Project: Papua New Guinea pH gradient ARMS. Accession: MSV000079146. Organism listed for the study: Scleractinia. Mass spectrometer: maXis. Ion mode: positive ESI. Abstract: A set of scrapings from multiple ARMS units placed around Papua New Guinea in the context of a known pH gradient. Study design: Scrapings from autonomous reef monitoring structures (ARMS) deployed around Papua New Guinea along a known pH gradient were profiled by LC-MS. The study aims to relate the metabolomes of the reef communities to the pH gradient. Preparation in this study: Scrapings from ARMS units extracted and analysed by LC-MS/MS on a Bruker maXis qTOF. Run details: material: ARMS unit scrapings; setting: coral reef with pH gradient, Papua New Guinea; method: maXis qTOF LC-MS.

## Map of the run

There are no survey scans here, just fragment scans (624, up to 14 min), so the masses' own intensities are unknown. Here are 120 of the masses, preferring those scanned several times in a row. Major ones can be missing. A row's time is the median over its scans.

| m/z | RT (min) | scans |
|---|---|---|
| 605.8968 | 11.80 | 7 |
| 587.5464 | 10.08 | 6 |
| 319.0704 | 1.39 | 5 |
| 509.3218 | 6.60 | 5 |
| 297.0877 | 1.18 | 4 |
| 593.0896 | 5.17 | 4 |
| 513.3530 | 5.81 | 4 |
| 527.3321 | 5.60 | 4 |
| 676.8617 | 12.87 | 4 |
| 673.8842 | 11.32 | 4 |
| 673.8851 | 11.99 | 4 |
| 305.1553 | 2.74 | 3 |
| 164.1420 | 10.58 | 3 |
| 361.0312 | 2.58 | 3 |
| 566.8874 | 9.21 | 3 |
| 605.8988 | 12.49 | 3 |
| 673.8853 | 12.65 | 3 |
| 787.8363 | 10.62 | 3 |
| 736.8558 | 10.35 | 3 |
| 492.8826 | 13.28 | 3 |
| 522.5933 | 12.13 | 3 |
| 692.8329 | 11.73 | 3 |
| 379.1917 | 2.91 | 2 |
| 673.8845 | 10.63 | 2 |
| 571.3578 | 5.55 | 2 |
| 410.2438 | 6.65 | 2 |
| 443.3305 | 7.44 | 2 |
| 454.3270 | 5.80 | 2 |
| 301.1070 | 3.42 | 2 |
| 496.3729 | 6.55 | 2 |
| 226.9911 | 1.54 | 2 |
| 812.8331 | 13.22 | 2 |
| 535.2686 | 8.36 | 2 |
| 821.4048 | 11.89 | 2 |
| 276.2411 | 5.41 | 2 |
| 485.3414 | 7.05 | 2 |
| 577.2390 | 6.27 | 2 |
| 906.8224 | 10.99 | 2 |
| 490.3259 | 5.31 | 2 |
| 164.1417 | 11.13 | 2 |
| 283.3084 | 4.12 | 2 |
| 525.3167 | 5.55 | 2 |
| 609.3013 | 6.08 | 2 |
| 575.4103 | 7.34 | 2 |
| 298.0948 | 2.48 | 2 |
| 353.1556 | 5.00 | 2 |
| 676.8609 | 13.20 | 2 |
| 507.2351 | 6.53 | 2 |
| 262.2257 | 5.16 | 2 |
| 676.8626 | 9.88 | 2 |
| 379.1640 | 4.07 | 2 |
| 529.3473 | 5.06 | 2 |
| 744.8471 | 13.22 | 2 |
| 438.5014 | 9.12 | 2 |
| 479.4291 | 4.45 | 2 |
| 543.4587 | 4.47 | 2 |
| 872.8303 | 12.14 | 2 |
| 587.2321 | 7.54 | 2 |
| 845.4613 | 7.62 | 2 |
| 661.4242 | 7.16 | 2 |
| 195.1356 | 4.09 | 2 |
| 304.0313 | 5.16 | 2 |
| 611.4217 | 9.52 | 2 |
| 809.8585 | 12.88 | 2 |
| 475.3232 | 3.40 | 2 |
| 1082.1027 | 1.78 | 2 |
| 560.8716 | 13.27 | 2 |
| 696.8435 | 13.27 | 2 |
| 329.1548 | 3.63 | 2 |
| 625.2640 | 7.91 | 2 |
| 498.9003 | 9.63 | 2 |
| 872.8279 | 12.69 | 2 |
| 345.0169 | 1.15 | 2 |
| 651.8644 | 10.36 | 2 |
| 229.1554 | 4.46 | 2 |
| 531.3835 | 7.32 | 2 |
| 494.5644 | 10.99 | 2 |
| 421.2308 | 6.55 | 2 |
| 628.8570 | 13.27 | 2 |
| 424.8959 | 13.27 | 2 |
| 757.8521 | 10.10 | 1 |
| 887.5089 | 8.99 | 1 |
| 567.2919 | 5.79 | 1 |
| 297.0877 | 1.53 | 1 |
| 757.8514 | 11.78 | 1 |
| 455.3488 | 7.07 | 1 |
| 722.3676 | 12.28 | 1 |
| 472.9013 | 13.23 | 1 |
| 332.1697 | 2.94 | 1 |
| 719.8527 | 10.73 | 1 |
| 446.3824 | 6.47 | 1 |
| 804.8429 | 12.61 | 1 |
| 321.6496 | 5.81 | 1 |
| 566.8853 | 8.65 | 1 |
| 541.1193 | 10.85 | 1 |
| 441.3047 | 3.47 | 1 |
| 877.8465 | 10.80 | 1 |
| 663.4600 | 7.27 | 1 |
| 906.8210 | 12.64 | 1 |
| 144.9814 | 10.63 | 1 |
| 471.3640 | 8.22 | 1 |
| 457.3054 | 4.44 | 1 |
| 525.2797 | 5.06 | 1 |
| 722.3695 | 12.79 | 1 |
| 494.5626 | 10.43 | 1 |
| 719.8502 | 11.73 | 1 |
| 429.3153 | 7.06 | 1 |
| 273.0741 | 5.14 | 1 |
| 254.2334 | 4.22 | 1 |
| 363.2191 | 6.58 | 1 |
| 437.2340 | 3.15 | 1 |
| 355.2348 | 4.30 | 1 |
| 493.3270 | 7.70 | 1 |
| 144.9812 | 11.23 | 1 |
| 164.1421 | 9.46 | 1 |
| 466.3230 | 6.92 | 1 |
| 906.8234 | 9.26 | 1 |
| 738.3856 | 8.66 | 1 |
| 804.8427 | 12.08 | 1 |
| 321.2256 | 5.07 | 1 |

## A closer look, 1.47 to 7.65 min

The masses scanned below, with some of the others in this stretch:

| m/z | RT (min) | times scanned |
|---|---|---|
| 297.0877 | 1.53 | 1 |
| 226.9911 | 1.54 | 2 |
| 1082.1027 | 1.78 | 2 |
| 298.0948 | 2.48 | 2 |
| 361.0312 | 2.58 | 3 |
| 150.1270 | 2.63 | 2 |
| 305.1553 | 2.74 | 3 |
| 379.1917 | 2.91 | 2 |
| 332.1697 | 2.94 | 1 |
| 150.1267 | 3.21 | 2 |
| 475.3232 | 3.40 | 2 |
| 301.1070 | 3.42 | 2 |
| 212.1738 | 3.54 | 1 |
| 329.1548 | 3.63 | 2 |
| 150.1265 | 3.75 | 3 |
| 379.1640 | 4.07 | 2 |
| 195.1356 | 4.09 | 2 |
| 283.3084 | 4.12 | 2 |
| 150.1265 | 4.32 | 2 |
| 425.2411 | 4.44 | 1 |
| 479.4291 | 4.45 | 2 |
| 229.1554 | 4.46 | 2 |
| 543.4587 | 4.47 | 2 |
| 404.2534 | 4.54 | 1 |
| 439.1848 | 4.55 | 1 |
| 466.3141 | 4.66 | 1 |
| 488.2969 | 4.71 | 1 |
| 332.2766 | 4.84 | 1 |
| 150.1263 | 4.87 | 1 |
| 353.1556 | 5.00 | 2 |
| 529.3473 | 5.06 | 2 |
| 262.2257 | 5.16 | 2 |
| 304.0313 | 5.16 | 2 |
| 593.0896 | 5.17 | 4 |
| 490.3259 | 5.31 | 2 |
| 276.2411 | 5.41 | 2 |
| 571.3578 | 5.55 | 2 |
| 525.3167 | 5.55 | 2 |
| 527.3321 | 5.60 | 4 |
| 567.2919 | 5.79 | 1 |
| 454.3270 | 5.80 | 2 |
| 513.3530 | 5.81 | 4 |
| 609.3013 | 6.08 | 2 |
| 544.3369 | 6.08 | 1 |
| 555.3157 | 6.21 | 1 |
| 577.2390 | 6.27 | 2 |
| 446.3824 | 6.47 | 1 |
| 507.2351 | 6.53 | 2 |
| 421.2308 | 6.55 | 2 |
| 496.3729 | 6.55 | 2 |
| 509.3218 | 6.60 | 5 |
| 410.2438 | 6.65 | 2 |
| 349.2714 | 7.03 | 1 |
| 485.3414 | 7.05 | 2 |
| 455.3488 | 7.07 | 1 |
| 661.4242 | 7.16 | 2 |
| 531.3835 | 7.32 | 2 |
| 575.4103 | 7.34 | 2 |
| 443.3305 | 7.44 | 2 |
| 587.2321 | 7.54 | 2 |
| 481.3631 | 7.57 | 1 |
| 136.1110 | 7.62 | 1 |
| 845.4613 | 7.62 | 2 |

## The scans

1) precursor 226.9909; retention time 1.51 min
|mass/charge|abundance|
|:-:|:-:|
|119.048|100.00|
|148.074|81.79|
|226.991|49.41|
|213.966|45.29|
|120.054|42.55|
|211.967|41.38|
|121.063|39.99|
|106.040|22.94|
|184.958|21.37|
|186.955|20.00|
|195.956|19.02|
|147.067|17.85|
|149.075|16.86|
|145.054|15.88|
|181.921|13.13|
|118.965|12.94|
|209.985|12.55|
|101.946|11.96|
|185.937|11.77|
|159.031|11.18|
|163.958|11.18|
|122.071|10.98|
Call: Ion formula probably C7H8BrN4+. A better scan would help confirm this. Confidence 0.57.
Peak formulas, by exact mass: 226.991 C7H8BrN4+ (precursor); 147.067 C7H7N4+; 122.071 C6H8N3+; 120.054 C6H6N3+; 106.040 C5H4N3+

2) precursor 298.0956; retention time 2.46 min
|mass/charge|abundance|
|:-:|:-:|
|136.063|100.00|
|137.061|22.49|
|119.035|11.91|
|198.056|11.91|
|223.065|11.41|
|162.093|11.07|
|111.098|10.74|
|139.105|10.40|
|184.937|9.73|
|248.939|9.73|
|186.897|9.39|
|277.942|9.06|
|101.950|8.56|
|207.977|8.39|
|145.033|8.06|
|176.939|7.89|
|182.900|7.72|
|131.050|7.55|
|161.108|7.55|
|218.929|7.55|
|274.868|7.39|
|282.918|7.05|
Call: Likely formula C11H15N5O3S ([M+H]+, ion C11H16N5O3S+). A better scan would help confirm this. Confidence 0.70.
Peak formulas, by exact mass: 223.065 C9H11N4OS+; 161.108 C10H13N2+; 145.033 C6H9O2S+; 119.035 C5H3N4+
Structure candidates for C11H15N5O3S [M+H]+, most likely first: CSC1C(O)C(CO)OC1n1cnc2c(N)ncnc21: 0.08; 5'-methylthioadenosine, CSCC1OC(n2cnc3c(N)ncnc32)C(O)C1O: 0.04; CSC1C(CO)OC(n2cnc3c(N)ncnc32)C1O: 0.03; none of these: 0.85

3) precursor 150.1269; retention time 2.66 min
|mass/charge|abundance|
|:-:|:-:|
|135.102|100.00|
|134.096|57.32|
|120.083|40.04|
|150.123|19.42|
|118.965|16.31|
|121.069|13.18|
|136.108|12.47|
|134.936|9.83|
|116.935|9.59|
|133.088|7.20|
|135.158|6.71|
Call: Ion formula probably C10H16N+. A better scan would help confirm this. Confidence 0.79.
Peak formulas, by exact mass: 134.096 C9H12N+

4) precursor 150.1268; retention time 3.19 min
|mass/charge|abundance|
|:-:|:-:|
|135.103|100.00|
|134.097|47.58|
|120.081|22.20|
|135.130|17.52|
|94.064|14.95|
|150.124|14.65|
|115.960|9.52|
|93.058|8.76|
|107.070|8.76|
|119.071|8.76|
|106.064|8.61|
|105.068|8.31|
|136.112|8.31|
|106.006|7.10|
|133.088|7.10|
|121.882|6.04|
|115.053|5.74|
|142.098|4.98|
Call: The ion is C10H16N+. Confidence 1.00. Likely class: Pyridines and derivatives.
Peak formulas, by exact mass: 136.112 C9H14N+; 134.097 C9H12N+; 120.081 C8H10N+; 106.064 C7H8N+; 105.068 C8H9+; 94.064 C6H8N+

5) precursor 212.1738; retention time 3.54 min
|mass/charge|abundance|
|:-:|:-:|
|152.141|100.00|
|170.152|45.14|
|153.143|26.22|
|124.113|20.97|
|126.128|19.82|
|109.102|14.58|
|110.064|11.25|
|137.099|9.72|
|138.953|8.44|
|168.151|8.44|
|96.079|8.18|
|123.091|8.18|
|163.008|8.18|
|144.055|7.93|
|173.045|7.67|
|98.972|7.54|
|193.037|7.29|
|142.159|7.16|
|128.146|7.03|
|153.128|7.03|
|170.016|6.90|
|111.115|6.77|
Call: Ion formula probably C11H22N3O+. A better scan would help confirm this. Confidence 0.63.
Peak formulas, by exact mass: 170.152 C10H20NO+; 153.128 C10H17O+; 152.141 C10H18N+; 142.159 C9H20N+; 126.128 C8H16N+; 124.113 C8H14N+; 123.091 C7H11N2+; 111.115 C8H15+; 109.102 C8H13+; 96.079 C6H10N+
Structure candidates for C11H21N3O [M+H]+, most likely first: 6-epi-monanchorin, CCCCCC1OC2CCC1NC(=N)N2: 0.22; 5-pentyl-9-oxa-2,4-diazabicyclo[4.2.1]non-2-en-3-amine, CCCCCC1N=C(N)NC2CCC1O2: 0.07; none of these: 0.71

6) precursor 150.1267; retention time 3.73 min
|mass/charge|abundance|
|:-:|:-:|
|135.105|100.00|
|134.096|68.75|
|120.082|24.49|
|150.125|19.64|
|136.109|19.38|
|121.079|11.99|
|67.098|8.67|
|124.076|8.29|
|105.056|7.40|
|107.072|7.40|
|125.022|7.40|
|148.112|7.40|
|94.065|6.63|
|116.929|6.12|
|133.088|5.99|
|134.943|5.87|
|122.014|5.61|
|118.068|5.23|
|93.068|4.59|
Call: Ion formula probably C10H16N+. A better scan would help confirm this. Confidence 0.89.
Peak formulas, by exact mass: 134.096 C9H12N+; 120.082 C8H10N+; 94.065 C6H8N+; 93.068 C7H9+

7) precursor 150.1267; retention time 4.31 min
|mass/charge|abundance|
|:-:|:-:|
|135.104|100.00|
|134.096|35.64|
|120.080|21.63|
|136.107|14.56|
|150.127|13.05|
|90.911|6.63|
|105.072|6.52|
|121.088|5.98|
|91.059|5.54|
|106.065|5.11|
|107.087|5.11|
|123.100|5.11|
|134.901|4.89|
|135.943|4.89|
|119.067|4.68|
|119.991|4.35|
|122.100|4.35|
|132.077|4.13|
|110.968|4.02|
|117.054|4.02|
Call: Ion formula probably C10H16N+. A better scan would help confirm this. Confidence 0.65.
Peak formulas, by exact mass: 150.127 C10H16N+ (precursor); 134.096 C9H12N+; 120.080 C8H10N+; 107.087 C8H11+; 106.065 C7H8N+

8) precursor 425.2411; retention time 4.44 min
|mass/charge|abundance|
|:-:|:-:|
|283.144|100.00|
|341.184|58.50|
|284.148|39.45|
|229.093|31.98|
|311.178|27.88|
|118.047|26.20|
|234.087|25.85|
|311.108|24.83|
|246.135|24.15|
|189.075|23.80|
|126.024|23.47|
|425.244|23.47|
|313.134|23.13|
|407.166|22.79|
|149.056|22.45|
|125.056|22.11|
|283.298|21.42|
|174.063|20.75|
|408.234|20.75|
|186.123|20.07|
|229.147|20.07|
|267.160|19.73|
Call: Likely formula C25H32N2O4 ([M+H]+, ion C25H33N2O4+). A better scan would help confirm this. Confidence 0.77.
Peak formulas, by exact mass: 425.244 C25H33N2O4+ (precursor); 341.184 C20H25N2O3+; 149.056 C4H9N2O4+; 125.056 C2H9N2O4+

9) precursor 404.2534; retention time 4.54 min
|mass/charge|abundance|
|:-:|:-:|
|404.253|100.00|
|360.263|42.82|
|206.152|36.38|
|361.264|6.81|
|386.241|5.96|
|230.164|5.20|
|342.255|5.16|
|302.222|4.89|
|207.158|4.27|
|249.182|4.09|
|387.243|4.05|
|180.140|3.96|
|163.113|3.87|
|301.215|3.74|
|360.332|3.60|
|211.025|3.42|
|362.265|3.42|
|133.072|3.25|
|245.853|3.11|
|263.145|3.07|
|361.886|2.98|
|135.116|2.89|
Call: Ion formula probably C22H34N3O4+. A better scan would help confirm this. Confidence 0.74.
Peak formulas, by exact mass: 404.253 C22H34N3O4+ (precursor); 386.241 C22H32N3O3+; 360.263 C21H34N3O2+; 342.255 C21H32N3O+; 302.222 C18H28N3O+; 301.215 C20H29O2+; 263.145 C19H19O+; 230.164 C14H20N3+; 206.152 C13H20NO+; 135.116 C10H15+
Structure candidates for C22H33N3O4 [M+H]+, most likely first: Crambescidin acid, CCC1C=CCCC2(CC3CCC4C(C(=O)O)C5(CCCC(C)O5)N=C(N2)N34)O1: 0.22; none of these: 0.78

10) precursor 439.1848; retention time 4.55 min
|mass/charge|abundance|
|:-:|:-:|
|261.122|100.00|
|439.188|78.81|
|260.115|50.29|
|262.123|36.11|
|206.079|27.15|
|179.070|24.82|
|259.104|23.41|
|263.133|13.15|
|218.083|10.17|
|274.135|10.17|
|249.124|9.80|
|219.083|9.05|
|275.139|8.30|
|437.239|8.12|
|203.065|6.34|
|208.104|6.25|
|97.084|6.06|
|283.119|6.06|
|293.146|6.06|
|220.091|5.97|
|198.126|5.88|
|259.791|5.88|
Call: Ion formula probably C24H27N2O6+. Confidence 0.61.
Peak formulas, by exact mass: 439.188 C24H27N2O6+ (precursor); 293.146 C15H21N2O4+; 261.122 C14H17N2O3+; 206.079 C11H12NO3+; 203.065 C7H11N2O5+; 198.126 C14H16N+; 179.070 C10H11O3+

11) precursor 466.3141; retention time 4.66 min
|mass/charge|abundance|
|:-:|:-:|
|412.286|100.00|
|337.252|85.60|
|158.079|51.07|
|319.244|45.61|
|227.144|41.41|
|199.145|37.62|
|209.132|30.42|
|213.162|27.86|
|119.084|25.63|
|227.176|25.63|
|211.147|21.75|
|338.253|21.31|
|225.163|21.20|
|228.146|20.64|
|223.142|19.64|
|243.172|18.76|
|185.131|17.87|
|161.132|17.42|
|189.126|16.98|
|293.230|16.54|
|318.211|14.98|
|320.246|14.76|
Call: glycocholic acid, CC(CCC(=O)NCC(=O)O)C1CCC2C3C(O)CC4CC(O)CCC4(C)C3CC(O)C12C or a close isomer (C26H43NO6, [M+H]+). Confidence 0.94. Likely class: Steroids and steroid derivatives.
Peak formulas, by exact mass: 412.286 C26H38NO3+; 337.252 C24H33O+; 293.230 C15H33O5+; 243.172 C17H23O+; 227.144 C16H19O+; 225.163 C17H21+; 213.162 C16H21+; 211.147 C16H19+; 209.132 C16H17+; 199.145 C15H19+; 189.126 C13H17O+; 185.131 C14H17+; 161.132 C12H17+; 158.079 C7H12NO3+; 119.084 C9H11+
Structure candidates for C26H43NO6 [M+H]+, most likely first: glycocholic acid, CC(CCC(=O)NCC(=O)O)C1CCC2C3C(O)CC4CC(O)CCC4(C)C3CC(O)C12C: 0.16; CC(CCC(=O)NCC(=O)O)C1CCC2C3(O)CCC4CC(O)CCC4(C)C3CC(O)C12C: 0.07; CC(CCC(=O)NCC(=O)O)C1CCC2C3C(O)CC4CC(O)CCC4(C)C3CC(C)C12O: 0.05; none of these: 0.72

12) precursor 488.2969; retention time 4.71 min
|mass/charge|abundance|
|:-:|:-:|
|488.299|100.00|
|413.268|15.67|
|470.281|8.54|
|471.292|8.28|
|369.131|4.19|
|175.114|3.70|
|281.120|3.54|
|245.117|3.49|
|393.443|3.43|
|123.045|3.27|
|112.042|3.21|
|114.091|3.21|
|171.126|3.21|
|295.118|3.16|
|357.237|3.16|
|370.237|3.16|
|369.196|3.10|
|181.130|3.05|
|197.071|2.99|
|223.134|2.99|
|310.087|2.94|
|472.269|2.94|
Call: Comes out with scan 11, and the two masses fit one molecule, C26H43NO6, as [M+H]+ there and [M+Na]+ here. So this ion is probably C26H43NNaO6+.
Peak formulas, by exact mass: 488.299 C26H43NNaO6+ (precursor); 472.269 C25H39NNaO6+; 470.281 C26H41NNaO5+; 357.237 C21H34NaO3+; 295.118 C15H19O6+; 245.117 C15H17O3+; 223.134 C13H19O3+; 123.045 C7H7O2+; 114.091 C6H12NO+

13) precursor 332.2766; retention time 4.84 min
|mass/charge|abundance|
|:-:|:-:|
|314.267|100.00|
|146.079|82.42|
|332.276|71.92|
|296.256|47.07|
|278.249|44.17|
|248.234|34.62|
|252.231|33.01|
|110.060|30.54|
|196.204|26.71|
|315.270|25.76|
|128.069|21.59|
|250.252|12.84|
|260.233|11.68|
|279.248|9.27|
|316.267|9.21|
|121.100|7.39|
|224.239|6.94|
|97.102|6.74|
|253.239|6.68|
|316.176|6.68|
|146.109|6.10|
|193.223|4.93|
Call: Likely formula C18H37NO4 ([M+H]+, ion C18H38NO4+). Confidence 0.92.
Peak formulas, by exact mass: 332.276 C18H38NO4+ (precursor); 314.267 C18H36NO3+; 296.256 C18H34NO2+; 278.249 C18H32NO+; 252.231 C16H30NO+; 250.252 C17H32N+; 248.234 C17H30N+; 224.239 C15H30N+; 196.204 C13H26N+; 146.079 C6H12NO3+; 128.069 C6H10NO2+; 121.100 C9H13+; 110.060 C6H8NO+; 97.102 C7H13+
Structure candidates for C18H37NO4 [M+H]+, most likely first: batzellaside A, CCCCCCCCCCC(O)CC1CC(O)C(O)C(CO)N1: 0.15; 1-dodecyl-2-(hydroxymethyl)piperidine-3,4,5-triol, CCCCCCCCCCCCN1CC(O)C(O)C(O)C1CO: 0.12; CCCCCCCCCCCCC(O)C1NC(CO)C(O)C1O: 0.04; none of these: 0.69

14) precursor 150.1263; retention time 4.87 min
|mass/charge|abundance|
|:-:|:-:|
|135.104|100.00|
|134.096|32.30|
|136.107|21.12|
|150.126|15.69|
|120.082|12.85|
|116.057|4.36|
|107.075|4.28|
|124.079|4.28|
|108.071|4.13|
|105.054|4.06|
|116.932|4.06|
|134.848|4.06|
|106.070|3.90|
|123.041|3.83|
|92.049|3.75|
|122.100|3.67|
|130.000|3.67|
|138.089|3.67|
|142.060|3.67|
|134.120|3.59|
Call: Ion formula probably C10H16N+. A better scan would help confirm this. Confidence 0.60.
Peak formulas, by exact mass: 150.126 C10H16N+ (precursor); 134.096 C9H12N+

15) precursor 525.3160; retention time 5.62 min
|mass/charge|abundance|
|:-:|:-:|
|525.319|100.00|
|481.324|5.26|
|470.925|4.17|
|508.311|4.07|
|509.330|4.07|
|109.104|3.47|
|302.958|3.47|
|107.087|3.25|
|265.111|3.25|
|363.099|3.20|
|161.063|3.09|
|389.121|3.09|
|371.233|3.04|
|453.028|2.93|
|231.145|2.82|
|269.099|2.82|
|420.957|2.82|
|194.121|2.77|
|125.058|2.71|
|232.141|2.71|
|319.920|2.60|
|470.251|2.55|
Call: Ion formula probably C30H46NaO6+. A better scan would help confirm this.

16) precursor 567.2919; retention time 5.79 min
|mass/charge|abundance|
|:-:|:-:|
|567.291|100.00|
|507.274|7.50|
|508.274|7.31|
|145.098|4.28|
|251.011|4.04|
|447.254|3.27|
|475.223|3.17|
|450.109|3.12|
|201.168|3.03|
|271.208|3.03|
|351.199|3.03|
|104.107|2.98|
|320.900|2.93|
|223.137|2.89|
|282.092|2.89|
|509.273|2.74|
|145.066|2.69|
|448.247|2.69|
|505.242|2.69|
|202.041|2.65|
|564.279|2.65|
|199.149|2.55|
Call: Ion formula probably C31H44NaO8+. A better scan would help confirm this.

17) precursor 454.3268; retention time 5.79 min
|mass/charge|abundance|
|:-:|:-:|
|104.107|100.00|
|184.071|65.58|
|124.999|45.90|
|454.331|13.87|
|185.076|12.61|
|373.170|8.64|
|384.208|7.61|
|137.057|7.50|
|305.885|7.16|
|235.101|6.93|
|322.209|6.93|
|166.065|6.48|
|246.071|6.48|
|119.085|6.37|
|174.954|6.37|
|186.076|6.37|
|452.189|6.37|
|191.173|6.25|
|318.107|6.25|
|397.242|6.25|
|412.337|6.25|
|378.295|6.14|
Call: Likely formula C22H48NO6P ([M+H]+, ion C22H49NO6P+). Confidence 0.77. Likely class: Glycerophospholipids.
Peak formulas, by exact mass: 454.331 C22H49NO6P+ (precursor); 322.209 C15H33NO4P+; 184.071 C5H15NO4P+; 124.999 C2H6O4P+; 119.085 C9H11+; 104.107 C5H14NO+

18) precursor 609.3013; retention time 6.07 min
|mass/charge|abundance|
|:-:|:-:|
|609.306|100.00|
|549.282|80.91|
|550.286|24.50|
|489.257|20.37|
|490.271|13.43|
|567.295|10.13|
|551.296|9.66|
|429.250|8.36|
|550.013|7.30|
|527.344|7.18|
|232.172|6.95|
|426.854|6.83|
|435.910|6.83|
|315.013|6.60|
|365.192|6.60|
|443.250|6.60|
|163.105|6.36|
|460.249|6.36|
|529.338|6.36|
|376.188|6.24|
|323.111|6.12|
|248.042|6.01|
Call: Ion formula probably C33H46NaO9+. A better scan would help confirm this. Confidence 0.70.
Peak formulas, by exact mass: 609.306 C33H46NaO9+ (precursor); 443.250 C28H36NaO3+

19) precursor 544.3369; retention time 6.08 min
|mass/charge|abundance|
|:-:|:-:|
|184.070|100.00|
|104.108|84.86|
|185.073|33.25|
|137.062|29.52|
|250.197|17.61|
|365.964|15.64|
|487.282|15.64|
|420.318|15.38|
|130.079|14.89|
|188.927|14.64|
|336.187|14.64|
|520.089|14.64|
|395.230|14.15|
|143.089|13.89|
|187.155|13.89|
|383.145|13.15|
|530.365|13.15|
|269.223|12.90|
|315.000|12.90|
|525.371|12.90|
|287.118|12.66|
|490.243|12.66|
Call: The ion is C28H51NO7P+. A better scan would help confirm this.

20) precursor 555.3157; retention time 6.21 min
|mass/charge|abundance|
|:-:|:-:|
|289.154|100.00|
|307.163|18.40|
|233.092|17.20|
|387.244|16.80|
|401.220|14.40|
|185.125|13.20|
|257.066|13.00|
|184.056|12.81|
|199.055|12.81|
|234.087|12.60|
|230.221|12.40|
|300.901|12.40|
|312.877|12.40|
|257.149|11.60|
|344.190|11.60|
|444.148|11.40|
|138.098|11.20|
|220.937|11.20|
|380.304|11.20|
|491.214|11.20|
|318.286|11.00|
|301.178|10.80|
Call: Ion formula probably C24H54NaO8P2+. A better scan would help confirm this. Confidence 0.90.
Peak formulas, by exact mass: 401.220 C17H39O6P2+

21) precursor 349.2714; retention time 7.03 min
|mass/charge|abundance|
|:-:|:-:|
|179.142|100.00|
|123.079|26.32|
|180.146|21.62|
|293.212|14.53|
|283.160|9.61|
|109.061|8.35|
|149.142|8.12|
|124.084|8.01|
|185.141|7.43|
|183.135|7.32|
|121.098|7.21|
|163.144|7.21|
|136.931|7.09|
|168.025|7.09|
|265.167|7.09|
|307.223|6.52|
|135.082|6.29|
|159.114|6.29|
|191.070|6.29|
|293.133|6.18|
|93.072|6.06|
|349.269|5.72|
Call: Ion formula probably C22H37O3+. A better scan would help confirm this. Confidence 0.76.
Peak formulas, by exact mass: 349.269 C22H37O3+ (precursor); 307.223 C19H31O3+; 293.212 C18H29O3+; 179.142 C12H19O+; 135.082 C9H11O+; 123.079 C8H11O+

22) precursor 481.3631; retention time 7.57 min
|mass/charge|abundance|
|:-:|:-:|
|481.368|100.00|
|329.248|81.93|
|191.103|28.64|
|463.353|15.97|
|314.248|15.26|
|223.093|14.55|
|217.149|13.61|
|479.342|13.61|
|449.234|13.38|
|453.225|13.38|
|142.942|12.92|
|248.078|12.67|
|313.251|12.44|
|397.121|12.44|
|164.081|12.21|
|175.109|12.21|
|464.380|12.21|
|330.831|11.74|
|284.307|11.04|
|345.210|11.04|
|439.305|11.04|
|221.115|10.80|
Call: Ion formula probably C30H50NaO3+. A better scan would help confirm this.

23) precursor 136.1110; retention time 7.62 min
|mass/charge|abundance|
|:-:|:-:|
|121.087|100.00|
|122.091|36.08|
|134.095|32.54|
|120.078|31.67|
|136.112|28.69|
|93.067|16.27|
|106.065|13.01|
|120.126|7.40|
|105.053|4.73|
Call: The ion is C9H14N+.

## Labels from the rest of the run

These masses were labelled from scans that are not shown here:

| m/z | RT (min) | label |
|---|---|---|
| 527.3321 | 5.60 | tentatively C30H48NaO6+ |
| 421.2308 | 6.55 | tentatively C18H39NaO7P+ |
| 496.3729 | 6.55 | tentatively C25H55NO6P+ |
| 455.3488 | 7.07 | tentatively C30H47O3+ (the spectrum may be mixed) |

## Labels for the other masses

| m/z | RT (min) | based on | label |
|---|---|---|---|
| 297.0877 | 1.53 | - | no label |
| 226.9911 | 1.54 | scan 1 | tentatively C7H8BrN4+ |
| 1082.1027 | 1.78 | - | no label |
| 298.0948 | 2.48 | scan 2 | probably C11H15N5O3S [M+H]+ |
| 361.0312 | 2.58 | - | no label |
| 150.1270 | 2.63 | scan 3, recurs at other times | tentatively C10H16N+ (perhaps background, or a peak's tail) |
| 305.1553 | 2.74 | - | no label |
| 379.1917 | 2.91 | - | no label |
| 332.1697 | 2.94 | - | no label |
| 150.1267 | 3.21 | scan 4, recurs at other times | C10H16N+ (perhaps background, or a peak's tail) |
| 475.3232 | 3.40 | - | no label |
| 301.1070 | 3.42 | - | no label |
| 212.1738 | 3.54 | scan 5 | tentatively C11H22N3O+ |
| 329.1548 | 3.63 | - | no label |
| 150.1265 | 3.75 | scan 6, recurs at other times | tentatively C10H16N+ (perhaps background, or a peak's tail) |
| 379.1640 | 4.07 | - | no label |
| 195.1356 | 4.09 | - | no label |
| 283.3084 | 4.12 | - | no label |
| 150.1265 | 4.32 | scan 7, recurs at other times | tentatively C10H16N+ (perhaps background, or a peak's tail) |
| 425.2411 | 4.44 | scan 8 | probably C25H32N2O4 [M+H]+ |
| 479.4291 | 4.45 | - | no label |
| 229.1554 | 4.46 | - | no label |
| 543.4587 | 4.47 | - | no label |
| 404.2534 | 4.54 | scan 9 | tentatively C22H34N3O4+ |
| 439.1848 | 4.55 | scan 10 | tentatively C24H27N2O6+ |
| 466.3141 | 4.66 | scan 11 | glycocholic acid or an isomer, C26H43NO6 [M+H]+ |
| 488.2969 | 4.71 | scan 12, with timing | probably [M+Na]+ of the molecule that gives 466.3141 (glycocholic acid or an isomer) |
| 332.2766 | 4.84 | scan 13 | probably C18H37NO4 [M+H]+ |
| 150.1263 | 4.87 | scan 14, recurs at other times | tentatively C10H16N+ (perhaps background, or a peak's tail) |
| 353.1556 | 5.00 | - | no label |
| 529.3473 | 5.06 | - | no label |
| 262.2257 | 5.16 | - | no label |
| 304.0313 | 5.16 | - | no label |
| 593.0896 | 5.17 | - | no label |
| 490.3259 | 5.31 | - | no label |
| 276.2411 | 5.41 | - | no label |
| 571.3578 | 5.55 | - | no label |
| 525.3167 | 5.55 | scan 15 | tentatively C30H46NaO6+ |
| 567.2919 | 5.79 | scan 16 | tentatively C31H44NaO8+ |
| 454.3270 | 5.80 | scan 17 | probably C22H48NO6P [M+H]+ |
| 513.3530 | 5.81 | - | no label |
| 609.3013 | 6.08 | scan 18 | tentatively C33H46NaO9+ |
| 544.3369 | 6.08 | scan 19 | probably C28H51NO7P+ |
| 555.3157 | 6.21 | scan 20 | tentatively C24H54NaO8P2+ |
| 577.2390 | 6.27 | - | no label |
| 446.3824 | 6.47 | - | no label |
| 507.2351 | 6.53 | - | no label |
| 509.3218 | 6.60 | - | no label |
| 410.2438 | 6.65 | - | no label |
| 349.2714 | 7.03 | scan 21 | tentatively C22H37O3+ |
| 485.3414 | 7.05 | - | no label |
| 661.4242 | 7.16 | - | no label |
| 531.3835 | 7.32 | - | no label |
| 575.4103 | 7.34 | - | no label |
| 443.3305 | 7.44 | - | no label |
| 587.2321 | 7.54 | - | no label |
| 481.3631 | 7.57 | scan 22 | tentatively C30H50NaO3+ |
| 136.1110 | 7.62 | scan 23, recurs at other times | probably C9H14N+ (perhaps background, or a peak's tail) |
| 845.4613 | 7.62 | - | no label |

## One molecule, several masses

- At 4.66 min, 2 masses probably come from one molecule, glycocholic acid or an isomer (C26H43NO6): 466.3141 [M+H]+ and 488.2969 [M+Na]+.